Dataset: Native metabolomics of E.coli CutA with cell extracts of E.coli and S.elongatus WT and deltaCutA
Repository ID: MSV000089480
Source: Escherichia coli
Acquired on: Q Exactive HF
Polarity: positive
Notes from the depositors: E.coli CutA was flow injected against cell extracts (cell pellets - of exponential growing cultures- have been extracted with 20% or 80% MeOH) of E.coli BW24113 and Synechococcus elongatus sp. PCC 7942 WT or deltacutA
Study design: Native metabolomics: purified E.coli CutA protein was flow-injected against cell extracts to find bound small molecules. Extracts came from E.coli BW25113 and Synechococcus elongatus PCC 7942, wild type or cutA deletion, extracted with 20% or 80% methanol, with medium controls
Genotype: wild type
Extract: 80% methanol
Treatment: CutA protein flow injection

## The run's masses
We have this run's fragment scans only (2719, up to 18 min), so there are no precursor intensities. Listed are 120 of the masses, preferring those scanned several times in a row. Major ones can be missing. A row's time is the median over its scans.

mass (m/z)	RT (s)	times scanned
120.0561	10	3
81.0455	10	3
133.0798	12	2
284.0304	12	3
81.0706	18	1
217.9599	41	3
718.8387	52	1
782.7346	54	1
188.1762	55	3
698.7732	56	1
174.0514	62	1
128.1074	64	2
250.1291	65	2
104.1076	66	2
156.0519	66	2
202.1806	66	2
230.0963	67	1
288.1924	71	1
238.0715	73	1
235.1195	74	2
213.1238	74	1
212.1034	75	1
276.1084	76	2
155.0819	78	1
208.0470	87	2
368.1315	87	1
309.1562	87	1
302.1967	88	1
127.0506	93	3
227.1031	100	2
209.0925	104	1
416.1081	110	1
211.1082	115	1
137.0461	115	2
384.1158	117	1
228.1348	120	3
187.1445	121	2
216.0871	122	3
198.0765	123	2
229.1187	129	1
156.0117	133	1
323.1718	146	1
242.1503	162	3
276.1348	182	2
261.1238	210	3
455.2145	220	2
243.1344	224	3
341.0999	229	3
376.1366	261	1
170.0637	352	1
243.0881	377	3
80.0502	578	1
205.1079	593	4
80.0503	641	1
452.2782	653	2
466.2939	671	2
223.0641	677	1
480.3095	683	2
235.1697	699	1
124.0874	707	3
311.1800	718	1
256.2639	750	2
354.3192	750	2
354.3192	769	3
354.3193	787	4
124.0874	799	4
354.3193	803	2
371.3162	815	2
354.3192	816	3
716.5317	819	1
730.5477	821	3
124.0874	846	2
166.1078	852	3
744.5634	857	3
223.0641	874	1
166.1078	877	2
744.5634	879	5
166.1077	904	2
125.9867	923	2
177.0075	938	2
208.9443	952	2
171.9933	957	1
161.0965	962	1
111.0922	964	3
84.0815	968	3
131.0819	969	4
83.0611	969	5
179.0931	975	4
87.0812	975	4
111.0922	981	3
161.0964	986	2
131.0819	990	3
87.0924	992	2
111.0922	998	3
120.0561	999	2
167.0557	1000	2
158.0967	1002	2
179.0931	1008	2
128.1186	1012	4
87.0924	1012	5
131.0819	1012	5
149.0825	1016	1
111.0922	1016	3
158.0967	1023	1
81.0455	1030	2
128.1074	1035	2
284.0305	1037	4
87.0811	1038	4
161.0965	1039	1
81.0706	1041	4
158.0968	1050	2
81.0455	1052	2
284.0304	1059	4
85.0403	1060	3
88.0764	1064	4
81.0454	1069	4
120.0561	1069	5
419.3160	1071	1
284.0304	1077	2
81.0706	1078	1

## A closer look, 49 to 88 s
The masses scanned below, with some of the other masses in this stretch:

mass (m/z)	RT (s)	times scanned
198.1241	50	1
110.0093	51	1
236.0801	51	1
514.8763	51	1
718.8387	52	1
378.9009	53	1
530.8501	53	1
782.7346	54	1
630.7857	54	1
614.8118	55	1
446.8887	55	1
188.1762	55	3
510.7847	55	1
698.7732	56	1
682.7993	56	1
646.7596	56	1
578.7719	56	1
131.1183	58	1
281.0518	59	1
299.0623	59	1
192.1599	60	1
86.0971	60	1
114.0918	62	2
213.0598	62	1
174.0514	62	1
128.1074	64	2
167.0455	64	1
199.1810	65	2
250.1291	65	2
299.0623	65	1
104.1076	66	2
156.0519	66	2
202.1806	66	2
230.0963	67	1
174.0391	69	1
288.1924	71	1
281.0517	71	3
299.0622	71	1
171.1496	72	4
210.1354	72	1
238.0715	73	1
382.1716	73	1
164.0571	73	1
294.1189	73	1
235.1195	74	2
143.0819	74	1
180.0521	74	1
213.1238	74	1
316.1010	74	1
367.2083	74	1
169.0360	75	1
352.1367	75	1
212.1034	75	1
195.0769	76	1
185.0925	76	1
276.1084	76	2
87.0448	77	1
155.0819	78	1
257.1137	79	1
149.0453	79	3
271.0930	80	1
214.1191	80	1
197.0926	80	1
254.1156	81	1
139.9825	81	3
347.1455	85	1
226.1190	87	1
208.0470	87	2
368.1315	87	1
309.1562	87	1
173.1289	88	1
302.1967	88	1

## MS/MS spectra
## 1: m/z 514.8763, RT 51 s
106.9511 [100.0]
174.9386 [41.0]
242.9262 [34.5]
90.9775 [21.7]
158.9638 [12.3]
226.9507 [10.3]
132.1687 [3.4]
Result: Likely inorganic or metal-containing ion.

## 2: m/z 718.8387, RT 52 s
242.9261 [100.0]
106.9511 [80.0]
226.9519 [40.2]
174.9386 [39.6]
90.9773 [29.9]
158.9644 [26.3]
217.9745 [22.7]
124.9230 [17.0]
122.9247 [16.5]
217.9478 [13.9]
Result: Likely salt cluster ion: C10H10O20Na10K+.

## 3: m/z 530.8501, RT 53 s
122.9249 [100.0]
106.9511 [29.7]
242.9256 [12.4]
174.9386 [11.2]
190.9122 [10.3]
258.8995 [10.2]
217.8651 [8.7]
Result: Likely inorganic or metal-containing ion.

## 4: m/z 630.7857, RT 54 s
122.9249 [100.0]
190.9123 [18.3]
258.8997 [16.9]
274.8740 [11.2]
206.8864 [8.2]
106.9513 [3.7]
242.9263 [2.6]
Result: Likely inorganic or metal-containing ion.

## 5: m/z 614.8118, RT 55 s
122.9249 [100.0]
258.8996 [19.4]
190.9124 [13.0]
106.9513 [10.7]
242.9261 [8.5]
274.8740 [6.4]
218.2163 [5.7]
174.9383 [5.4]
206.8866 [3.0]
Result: Likely inorganic or metal-containing ion.

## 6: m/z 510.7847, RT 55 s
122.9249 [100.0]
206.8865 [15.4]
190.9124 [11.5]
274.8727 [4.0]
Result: Likely inorganic or metal-containing ion.

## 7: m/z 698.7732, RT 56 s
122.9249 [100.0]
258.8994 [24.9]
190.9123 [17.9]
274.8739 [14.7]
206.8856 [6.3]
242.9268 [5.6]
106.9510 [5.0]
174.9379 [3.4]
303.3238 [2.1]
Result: Likely inorganic or metal-containing ion.

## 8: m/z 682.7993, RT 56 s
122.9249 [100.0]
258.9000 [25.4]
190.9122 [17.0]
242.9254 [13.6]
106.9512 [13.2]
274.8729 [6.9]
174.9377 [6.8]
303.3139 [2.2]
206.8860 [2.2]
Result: Likely inorganic or metal-containing ion.

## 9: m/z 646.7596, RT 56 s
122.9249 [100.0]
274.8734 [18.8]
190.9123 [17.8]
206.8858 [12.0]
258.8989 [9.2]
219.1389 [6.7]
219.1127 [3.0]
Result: Likely inorganic or metal-containing ion.

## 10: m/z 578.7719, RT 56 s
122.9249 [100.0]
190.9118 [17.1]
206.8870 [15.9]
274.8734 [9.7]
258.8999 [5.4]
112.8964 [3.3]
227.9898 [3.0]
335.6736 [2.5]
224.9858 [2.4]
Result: Likely inorganic or metal-containing ion.

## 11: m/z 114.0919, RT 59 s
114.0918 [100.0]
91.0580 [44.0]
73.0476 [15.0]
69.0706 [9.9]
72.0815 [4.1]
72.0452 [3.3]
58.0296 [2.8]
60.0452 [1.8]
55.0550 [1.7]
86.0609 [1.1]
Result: The ion is C6H12NO+. Possibly formed in the source.

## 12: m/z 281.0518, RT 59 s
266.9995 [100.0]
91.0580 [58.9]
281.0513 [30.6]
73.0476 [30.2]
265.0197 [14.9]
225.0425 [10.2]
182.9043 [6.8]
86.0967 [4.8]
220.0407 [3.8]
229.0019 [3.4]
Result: Likely siloxane background ion.

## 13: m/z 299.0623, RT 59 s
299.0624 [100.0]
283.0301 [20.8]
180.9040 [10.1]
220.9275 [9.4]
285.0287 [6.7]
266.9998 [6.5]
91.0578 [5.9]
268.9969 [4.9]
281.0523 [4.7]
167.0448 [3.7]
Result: Likely metal adduct ion.

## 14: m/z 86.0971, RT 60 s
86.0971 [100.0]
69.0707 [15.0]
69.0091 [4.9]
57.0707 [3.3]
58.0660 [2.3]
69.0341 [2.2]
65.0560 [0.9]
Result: Precursor loses NH3 to 69.0707, C2H4 to 58.0660.

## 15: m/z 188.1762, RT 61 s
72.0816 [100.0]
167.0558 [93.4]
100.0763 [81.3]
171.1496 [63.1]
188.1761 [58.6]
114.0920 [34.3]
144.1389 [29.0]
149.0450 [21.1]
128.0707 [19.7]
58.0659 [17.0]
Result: C9H22N3O+; most likely C9H21N3O as [M+H]+. No structure assigned. Class: Carboximidic acids and derivatives.
Assigned peaks: 188.1761 C9H22N3O+ (precursor); 171.1496 C9H19N2O+; 144.1389 C8H18NO+; 114.0920 C6H12NO+; 100.0763 C5H10NO+; 72.0816 C4H10N+; 58.0659 C3H8N+
Possible structures for C9H21N3O [M+H]+ (probability): N1-Acetylspermidine, CC(=O)NCCCNCCCCN (21%); N8-Acetylspermidine, CC(=O)NCCCCNCCCN (8%); 5-amino-N-(4-aminobutyl)pentanamide, NCCCCNC(=O)CCCCN (4%); other (67%)

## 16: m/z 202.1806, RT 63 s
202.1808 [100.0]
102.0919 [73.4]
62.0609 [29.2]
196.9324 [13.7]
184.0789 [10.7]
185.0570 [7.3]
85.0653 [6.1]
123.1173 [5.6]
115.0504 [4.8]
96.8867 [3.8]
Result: [M+H]+ of C11H23NO2, probably 4-Hydroxy-1-(2-hydroxyethyl)-2,2,6,6-tetramethylpiperidine, CC1(C)CC(O)CC(C)(C)N1CCO. Class: Piperidines.
Assigned peaks: 202.1808 C11H24NO2+ (precursor); 123.1173 C9H15+; 102.0919 C5H12NO+; 85.0653 C5H9O+; 62.0609 C2H8NO+
Possible structures for C11H23NO2 [M+H]+ (probability): 4-Hydroxy-1-(2-hydroxyethyl)-2,2,6,6-tetramethylpiperidine, CC1(C)CC(O)CC(C)(C)N1CCO (76%); 1-(2-hydroxyethyl)-2,2,5,6-tetramethylpiperidin-4-ol, CC1C(O)CC(C)(C)N(CCO)C1C (4%); 1-(2-hydroxyethyl)-2,2,5,5-tetramethylpiperidin-4-ol, CC1(C)CN(CCO)C(C)(C)CC1O (4%); other (16%)

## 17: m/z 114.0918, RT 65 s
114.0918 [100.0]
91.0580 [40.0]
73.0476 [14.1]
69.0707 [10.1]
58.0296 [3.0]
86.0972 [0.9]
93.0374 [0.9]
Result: The ion is C6H12NO+.

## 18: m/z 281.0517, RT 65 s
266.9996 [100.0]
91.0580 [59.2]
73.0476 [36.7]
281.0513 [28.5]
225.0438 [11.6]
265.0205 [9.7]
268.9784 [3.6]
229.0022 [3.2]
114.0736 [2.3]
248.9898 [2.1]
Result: Likely siloxane background ion.

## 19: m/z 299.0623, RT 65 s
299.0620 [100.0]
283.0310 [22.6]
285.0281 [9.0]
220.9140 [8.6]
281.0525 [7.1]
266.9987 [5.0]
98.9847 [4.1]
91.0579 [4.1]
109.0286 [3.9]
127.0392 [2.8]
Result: Likely metal adduct ion.

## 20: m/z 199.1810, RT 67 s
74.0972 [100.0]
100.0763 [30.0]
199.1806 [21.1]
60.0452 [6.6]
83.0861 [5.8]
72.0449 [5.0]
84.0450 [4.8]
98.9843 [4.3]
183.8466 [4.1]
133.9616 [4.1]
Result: C11H23N2O+; most likely C11H22N2O as [M+H]+. No structure assigned. Class: Organic carbonic acids and derivatives.
Assigned peaks: 199.1806 C11H23N2O+ (precursor); 100.0763 C5H10NO+; 84.0450 C4H6NO+; 83.0861 C6H11+; 74.0972 C4H12N+; 72.0449 C3H6NO+; 60.0452 C2H6NO+
Possible structures for C11H22N2O [M+H]+ (probability): 3-cyclohexyl-1,1-diethylurea, CCN(CC)C(=O)NC1CCCCC1 (20%); other (80%)

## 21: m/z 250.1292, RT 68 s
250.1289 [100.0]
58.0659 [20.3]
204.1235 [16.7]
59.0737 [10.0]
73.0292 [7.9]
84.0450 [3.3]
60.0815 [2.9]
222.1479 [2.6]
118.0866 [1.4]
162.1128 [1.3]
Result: The ion is C10H20NO6+.
Assigned peaks: 250.1289 C10H20NO6+ (precursor); 204.1235 C9H18NO4+; 162.1128 C7H16NO3+; 118.0866 C5H12NO2+; 84.0450 C4H6NO+; 73.0292 C3H5O2+; 60.0815 C3H10N+; 58.0659 C3H8N+

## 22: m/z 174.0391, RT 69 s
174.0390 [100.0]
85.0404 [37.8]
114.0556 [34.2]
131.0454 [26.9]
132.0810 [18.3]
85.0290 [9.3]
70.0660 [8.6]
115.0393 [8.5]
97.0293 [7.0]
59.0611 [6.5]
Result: The ion is C5H5N5NaO+. This ion alone may not settle the call.

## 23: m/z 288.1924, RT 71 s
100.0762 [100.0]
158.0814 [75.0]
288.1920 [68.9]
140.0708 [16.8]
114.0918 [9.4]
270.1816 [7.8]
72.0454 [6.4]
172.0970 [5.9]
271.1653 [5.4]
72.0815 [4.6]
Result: [M+H]+ of C13H25N3O4, probably N1-acetyl,N8-succinylspermidine, CC(=O)NCCCNCCCCNC(=O)CCC(=O)O.
Assigned peaks: 288.1920 C13H26N3O4+ (precursor); 271.1653 C13H23N2O4+; 270.1816 C13H24N3O3+; 172.0970 C8H14NO3+ (piece *CCCCNC(=O)CCC(=O)O); 158.0814 C7H12NO3+ (piece *CCCNC(=O)CCC(=O)O); 140.0708 C7H10NO2+; 114.0918 C6H12NO+; 100.0762 C5H10NO+ (piece *CCCNC(C)=O); 72.0815 C4H10N+; 72.0454 C3H6NO+
Possible structures for C13H25N3O4 [M+H]+ (probability): N1-acetyl,N8-succinylspermidine, CC(=O)NCCCNCCCCNC(=O)CCC(=O)O (71%); N1-succinyl,N8-acetylspermidine, CC(=O)NCCCCNCCCNC(=O)CCC(=O)O (6%); other (23%)

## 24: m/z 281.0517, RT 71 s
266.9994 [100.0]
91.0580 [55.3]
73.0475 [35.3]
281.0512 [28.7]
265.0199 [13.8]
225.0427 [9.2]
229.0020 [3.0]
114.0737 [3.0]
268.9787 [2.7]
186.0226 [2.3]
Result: Likely siloxane background ion.

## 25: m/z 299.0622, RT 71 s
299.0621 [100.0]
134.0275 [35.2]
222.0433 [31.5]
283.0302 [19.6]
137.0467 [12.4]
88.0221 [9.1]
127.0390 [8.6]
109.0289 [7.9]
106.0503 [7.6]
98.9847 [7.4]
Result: Small ions: 137.0467 C5H5N4O+, 127.0390 C6H7O3+, 106.0503 C3H8NO3+.

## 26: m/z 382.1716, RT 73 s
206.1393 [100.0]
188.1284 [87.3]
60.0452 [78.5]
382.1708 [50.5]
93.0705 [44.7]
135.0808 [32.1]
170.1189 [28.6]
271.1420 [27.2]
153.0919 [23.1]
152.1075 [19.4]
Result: C15H28NO10+; most likely C15H27NO10 as [M+H]+. No structure assigned.
Assigned peaks: 382.1708 C15H28NO10+ (precursor); 271.1420 C13H21NO5+•; 206.1393 C9H20NO4+; 188.1284 C9H18NO3+; 170.1189 C9H16NO2+; 153.0919 C9H13O2+; 152.1075 C9H14NO+; 135.0808 C9H11O+; 93.0705 C7H9+; 60.0452 C2H6NO+

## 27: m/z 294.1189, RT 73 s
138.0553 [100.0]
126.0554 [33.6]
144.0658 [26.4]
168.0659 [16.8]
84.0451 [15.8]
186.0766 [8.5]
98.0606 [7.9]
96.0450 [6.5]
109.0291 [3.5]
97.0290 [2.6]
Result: Level 2: N-Acetylmuramic Acid | C11H19NO8 | [M+H]+ | CC(O)=NC1C(O)OC(CO)C(O)C1OC(C)C(=O)O No standard was run, so an isomer is possible. Compound class: Organic oxygen compounds > Organooxygen compounds.
Assigned peaks: 186.0766 C8H12NO4+; 168.0659 C8H10NO3+; 144.0658 C6H10NO3+; 138.0553 C7H8NO2+; 126.0554 C6H8NO2+; 109.0291 C6H5O2+; 98.0606 C5H8NO+; 97.0290 C5H5O2+; 96.0450 C5H6NO+; 84.0451 C4H6NO+

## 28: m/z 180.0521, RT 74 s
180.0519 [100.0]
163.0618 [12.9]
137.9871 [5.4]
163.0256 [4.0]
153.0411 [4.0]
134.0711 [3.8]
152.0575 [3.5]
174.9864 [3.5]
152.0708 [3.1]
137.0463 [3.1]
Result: The ion is C6H6N5O2+.

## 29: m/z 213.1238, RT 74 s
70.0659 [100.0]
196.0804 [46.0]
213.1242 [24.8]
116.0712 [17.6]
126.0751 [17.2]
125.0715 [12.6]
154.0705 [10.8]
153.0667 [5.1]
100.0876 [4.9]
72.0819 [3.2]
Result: [M+H]+ of C10H16N2O3; a weak lead is Pro-Pro, O=C(O)C1CCCN1C(=O)C1CCCN1 or something close to it. Class: Carboxylic acids and derivatives.
Assigned peaks: 213.1242 C10H17N2O3+ (precursor); 153.0667 C7H9N2O2+; 125.0715 C6H9N2O+; 116.0712 C5H10NO2+; 70.0659 C4H8N+

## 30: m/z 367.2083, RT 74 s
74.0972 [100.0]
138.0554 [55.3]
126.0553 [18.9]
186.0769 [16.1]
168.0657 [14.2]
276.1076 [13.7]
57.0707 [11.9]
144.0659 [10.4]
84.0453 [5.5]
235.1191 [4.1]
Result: Ion formula probably C15H31N2O8+.
Assigned peaks: 235.1191 C10H19O6+; 186.0769 C8H12NO4+; 168.0657 C8H10NO3+; 144.0659 C6H10NO3+; 138.0554 C7H8NO2+; 126.0553 C6H8NO2+; 84.0453 C4H6NO+; 74.0972 C4H12N+; 57.0707 C4H9+

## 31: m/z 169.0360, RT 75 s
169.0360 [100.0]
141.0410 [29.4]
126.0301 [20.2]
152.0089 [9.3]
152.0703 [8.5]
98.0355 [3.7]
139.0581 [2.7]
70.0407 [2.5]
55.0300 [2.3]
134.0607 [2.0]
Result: [M+H]+ of C5H4N4O3, probably Uric acid, O=c1[nH]c(=O)c2[nH]c(O)nc2[nH]1.
Assigned peaks: 169.0360 C5H5N4O3+ (precursor); 141.0410 C4H5N4O2+; 126.0301 C4H4N3O2+; 98.0355 C3H4N3O+; 55.0300 C2H3N2+
Possible structures for C5H4N4O3 [M+H]+ (probability): Uric acid, O=c1[nH]c(=O)c2[nH]c(O)nc2[nH]1 (87%); 2,4-dihydro-1H-pyrazolo[4,3-d]pyrimidine-3,5,7-trione, O=c1[nH]c(=O)c2[nH][nH]c(=O)c2[nH]1 (4%); other (9%)

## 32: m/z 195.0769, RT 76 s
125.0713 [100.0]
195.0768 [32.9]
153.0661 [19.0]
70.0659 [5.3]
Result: [M+H-H2O]+ of C9H12N2O4; a weak lead is O=C(O)CC1NC(=O)C2CCCN2C1=O or something close to it.
Assigned peaks: 195.0768 C9H11N2O3+ (precursor); 153.0661 C7H9N2O2+; 125.0713 C6H9N2O+; 70.0659 C4H8N+

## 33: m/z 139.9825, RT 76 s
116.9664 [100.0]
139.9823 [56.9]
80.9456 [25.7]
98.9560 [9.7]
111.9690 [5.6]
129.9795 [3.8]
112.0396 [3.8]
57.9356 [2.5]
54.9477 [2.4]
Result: Likely inorganic or metal-containing ion.

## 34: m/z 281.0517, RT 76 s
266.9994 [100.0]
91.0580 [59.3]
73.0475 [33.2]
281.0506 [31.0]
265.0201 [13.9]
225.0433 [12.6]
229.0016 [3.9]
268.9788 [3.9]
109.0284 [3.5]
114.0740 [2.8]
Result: Likely siloxane background ion.

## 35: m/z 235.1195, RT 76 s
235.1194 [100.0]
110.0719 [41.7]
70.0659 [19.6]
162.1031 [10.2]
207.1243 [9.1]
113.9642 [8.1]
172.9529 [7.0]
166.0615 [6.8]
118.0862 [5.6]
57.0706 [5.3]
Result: C11H14N4O2, seen as [M+H]+; assigned to Cyclo(his-pro), O=C1C(Cc2cnc[nH]2)N=C(O)C2CCCN12. Class: Carboxylic acids and derivatives.
Assigned peaks: 235.1194 C11H15N4O2+ (precursor); 207.1243 C10H15N4O+; 166.0615 C7H8N3O2+; 162.1031 C9H12N3+; 118.0862 C5H12NO2+; 110.0719 C5H8N3+ histidine immonium; 70.0659 C4H8N+ pyrrolinium (proline/pyrrolidine immonium); 57.0706 C4H9+
Possible structures for C11H14N4O2 [M+H]+ (probability): Cyclo(his-pro), O=C1C(Cc2cnc[nH]2)N=C(O)C2CCCN12 (90%); other (10%)

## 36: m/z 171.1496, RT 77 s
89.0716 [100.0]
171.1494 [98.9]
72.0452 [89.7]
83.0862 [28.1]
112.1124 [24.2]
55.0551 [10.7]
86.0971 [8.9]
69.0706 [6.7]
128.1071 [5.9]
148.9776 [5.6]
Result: C9H19N2O+; most likely C9H18N2O as [M+H]+. No structure assigned.
Assigned peaks: 171.1494 C9H19N2O+ (precursor); 128.1071 C7H14NO+; 112.1124 C7H14N+; 89.0716 C3H9N2O+; 86.0971 C5H12N+; 83.0862 C6H11+; 72.0452 C3H6NO+; 69.0706 C5H9+; 55.0551 C4H7+
Possible structures for C9H18N2O [M+H]+ (probability): 3-Cyclohexyl-1,1-dimethylurea, CN(C)C(=O)NC1CCCCC1 (28%); other (72%)

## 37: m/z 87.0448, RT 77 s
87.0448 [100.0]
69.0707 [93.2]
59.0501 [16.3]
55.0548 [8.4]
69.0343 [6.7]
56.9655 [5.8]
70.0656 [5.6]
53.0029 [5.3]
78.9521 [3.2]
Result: Precursor loses CO to 59.0501. Small ions: 55.0548 C4H7+.

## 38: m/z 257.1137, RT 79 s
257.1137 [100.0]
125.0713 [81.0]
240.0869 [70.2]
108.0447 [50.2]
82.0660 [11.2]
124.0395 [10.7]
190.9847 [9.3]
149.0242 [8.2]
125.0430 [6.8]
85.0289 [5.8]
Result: [M+H]+ of C11H16N2O5; best candidate, uncertain: 1-(beta-Ribofuranosyl)-1,4-dihydronicotinamide, NC(=O)C1=CN(C2OC(CO)C(O)C2O)C=CC1.
Assigned peaks: 257.1137 C11H17N2O5+ (precursor); 240.0869 C11H14NO5+; 149.0242 C8H5O3+; 125.0713 C6H9N2O+; 124.0395 C6H6NO2+; 108.0447 C6H6NO+; 85.0289 C4H5O2+; 82.0660 C5H8N+
Possible structures for C11H16N2O5 [M+H]+ (probability): 1-(beta-Ribofuranosyl)-1,4-dihydronicotinamide, NC(=O)C1=CN(C2OC(CO)C(O)C2O)C=CC1 (57%); NC(=O)C1=CN(C2(O)COC(CO)C2O)C=CC1 (3%); other (40%)

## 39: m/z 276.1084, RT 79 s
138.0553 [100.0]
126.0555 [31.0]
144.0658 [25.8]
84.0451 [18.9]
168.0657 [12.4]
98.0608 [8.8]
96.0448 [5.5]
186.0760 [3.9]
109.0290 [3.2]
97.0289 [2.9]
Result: Elutes with scan 27, and the two masses fit one molecule, C11H19NO8, as [M+H]+ there and [M+H-H2O]+ here. [M+H-H2O]+ of C11H19NO8, probably N-Acetylmuramic Acid, CC(=O)NC1C(O)OC(CO)C(O)C1OC(C)C(=O)O. Class: Organooxygen compounds.
Assigned peaks: 168.0657 C8H10NO3+; 144.0658 C6H10NO3+; 138.0553 C7H8NO2+; 126.0555 C6H8NO2+; 98.0608 C5H8NO+; 96.0448 C5H6NO+; 84.0451 C4H6NO+
Possible structures (probability): N-Acetylmuramic Acid, CC(=O)NC1C(O)OC(CO)C(O)C1OC(C)C(=O)O as [M+H-H2O]+ (77%); CC(O)=NC1C2OCC(O2)C(O)C1OC(C)C(=O)O as [M+H]+ (13%); other (10%)

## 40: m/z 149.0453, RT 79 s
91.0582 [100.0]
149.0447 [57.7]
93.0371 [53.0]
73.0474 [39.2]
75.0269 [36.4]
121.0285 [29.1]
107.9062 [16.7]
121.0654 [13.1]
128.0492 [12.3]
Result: Small ions: 121.0285 C7H5O2+.

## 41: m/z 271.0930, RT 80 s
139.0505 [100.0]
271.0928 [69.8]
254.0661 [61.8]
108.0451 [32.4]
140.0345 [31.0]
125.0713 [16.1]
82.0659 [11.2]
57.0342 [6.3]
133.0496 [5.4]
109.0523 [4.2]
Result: [M+H]+ of C11H14N2O6; best candidate, uncertain: 1 Beta-ribofuranosylpyridin-4-one 3-carboxamide, NC(=O)c1cn(C2OC(CO)C(O)C2O)ccc1=O.
Assigned peaks: 271.0928 C11H15N2O6+ (precursor); 254.0661 C11H12NO6+; 140.0345 C6H6NO3+; 139.0505 C6H7N2O2+; 133.0496 C5H9O4+; 125.0713 C6H9N2O+; 108.0451 C6H6NO+; 82.0659 C5H8N+; 57.0342 C3H5O+
Possible structures for C11H14N2O6 [M+H]+ (probability): 1 Beta-ribofuranosylpyridin-4-one 3-carboxamide, NC(=O)c1cn(C2OC(CO)C(O)C2O)ccc1=O (50%); other (50%)

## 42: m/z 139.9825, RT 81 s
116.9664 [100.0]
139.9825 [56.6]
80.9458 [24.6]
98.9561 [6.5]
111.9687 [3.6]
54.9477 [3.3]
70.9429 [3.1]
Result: Likely inorganic or metal-containing ion.

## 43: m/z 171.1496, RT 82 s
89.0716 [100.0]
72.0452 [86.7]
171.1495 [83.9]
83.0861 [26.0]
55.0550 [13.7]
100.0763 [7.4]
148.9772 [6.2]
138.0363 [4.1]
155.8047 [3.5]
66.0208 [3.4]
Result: C9H19N2O+; most likely C9H18N2O as [M+H]+. No structure assigned.
Assigned peaks: 171.1495 C9H19N2O+ (precursor); 100.0763 C5H10NO+; 89.0716 C3H9N2O+; 83.0861 C6H11+; 72.0452 C3H6NO+; 55.0550 C4H7+
Possible structures for C9H18N2O [M+H]+ (probability): 3-Cyclohexyl-1,1-dimethylurea, CN(C)C(=O)NC1CCCCC1 (28%); other (72%)

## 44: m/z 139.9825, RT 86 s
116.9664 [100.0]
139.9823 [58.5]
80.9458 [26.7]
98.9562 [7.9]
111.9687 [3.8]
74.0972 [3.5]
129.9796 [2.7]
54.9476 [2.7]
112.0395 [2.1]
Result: Likely inorganic or metal-containing ion.

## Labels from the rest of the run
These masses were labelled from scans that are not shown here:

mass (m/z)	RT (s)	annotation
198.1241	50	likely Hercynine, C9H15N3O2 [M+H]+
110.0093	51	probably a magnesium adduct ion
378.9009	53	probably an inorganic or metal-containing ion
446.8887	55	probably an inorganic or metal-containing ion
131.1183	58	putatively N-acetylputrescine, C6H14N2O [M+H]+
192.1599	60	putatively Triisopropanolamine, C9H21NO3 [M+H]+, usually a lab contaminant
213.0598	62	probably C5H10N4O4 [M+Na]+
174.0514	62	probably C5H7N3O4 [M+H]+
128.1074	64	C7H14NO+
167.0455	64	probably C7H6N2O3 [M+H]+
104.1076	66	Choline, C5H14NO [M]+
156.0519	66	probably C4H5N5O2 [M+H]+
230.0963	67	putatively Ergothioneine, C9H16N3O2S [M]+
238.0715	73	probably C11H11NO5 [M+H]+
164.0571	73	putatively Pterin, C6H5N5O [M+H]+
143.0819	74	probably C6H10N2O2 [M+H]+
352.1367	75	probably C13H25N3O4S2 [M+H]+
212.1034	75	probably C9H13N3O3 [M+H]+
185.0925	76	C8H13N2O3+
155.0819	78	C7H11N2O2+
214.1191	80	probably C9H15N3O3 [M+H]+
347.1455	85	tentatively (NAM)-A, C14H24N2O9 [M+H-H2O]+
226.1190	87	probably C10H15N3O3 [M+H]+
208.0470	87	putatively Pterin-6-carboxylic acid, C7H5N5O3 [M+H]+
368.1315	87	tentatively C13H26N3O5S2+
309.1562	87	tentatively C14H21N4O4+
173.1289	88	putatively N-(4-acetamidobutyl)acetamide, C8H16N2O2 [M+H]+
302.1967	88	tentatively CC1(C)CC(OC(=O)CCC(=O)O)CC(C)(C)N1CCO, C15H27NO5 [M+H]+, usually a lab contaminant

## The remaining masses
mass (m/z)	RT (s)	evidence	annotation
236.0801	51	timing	probably [M+K]+ of the molecule that gives 198.1241 (likely Hercynine)
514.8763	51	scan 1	probably an inorganic or metal-containing ion
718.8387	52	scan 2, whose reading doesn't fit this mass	unknown
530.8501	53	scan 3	probably an inorganic or metal-containing ion
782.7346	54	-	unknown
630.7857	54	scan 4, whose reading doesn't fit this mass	unknown
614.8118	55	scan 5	probably an inorganic or metal-containing ion
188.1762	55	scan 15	probably C9H21N3O [M+H]+
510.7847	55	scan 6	probably an inorganic or metal-containing ion
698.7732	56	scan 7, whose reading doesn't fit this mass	unknown
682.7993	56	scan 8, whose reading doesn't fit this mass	unknown
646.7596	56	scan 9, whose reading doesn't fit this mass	unknown
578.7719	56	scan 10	probably an inorganic or metal-containing ion
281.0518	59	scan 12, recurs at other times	probably a siloxane background ion (perhaps background, or a peak's tail)
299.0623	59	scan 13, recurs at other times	probably a metal adduct ion (perhaps background, or a peak's tail)
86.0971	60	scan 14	unknown
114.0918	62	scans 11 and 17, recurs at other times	probably C6H12NO+ (perhaps background, or a peak's tail)
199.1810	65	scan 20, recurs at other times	probably C11H22N2O [M+H]+ (perhaps background, or a peak's tail)
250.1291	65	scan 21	C10H20NO6+
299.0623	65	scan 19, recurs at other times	probably a metal adduct ion (perhaps background, or a peak's tail)
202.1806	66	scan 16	likely 4-Hydroxy-1-(2-hydroxyethyl)-2,2,6,6-tetramethylpiperidine, C11H23NO2 [M+H]+, usually a lab contaminant
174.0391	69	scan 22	probably C5H5N5NaO+
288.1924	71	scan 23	likely N1-acetyl,N8-succinylspermidine, C13H25N3O4 [M+H]+
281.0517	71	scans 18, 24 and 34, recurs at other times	probably a siloxane background ion (perhaps background, or a peak's tail)
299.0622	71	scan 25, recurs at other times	unknown (perhaps background, or a peak's tail)
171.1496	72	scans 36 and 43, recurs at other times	probably C9H18N2O [M+H]+ (perhaps background, or a peak's tail)
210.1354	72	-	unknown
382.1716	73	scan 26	probably C15H27NO10 [M+H]+
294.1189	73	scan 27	putatively N-Acetylmuramic Acid, C11H19NO8 [M+H]+
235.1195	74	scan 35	Cyclo(his-pro), C11H14N4O2 [M+H]+
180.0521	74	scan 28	probably C6H6N5O2+
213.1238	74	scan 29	tentatively Pro-Pro or an isomer, C10H16N2O3 [M+H]+
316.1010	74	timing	probably [M+Na]+ of the molecule that gives 294.1189 (putatively N-Acetylmuramic Acid)
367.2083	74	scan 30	tentatively C15H31N2O8+
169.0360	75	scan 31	likely Uric acid, C5H4N4O3 [M+H]+
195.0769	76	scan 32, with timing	tentatively O=C(O)CC1NC(=O)C2CCCN2C1=O or an isomer, C9H12N2O4 [M+H-H2O]+, though it may just be [M+H-NH3]+ of the molecule that gives 212.1034 (C9H13N3O3)
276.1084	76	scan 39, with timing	probably [M+H-H2O]+ of the molecule that gives 294.1189 (putatively N-Acetylmuramic Acid)
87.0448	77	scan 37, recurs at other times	unknown (perhaps background, or a peak's tail)
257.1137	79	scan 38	tentatively 1-(beta-Ribofuranosyl)-1,4-dihydronicotinamide, C11H16N2O5 [M+H]+
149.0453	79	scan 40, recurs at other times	unknown (perhaps background, or a peak's tail)
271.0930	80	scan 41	tentatively 1 Beta-ribofuranosylpyridin-4-one 3-carboxamide, C11H14N2O6 [M+H]+
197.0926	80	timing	probably [M+H-NH3]+ of the molecule that gives 214.1191 (C9H15N3O3)
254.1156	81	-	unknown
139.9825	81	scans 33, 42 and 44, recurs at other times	probably an inorganic or metal-containing ion (perhaps background, or a peak's tail)

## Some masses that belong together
- At 50 s, 2 masses probably come from one molecule, likely Hercynine (C9H15N3O2): 198.1241 [M+H]+ and 236.0801 [M+K]+.
- At 73 s, 3 masses probably come from one molecule, putatively N-Acetylmuramic Acid (C11H19NO8): 294.1189 [M+H]+, 316.1010 [M+Na]+ and 276.1084 [M+H-H2O]+.
- At 80 s, 2 masses probably come from one molecule, C9H15N3O3: 214.1191 [M+H]+ and 197.0926 [M+H-NH3]+.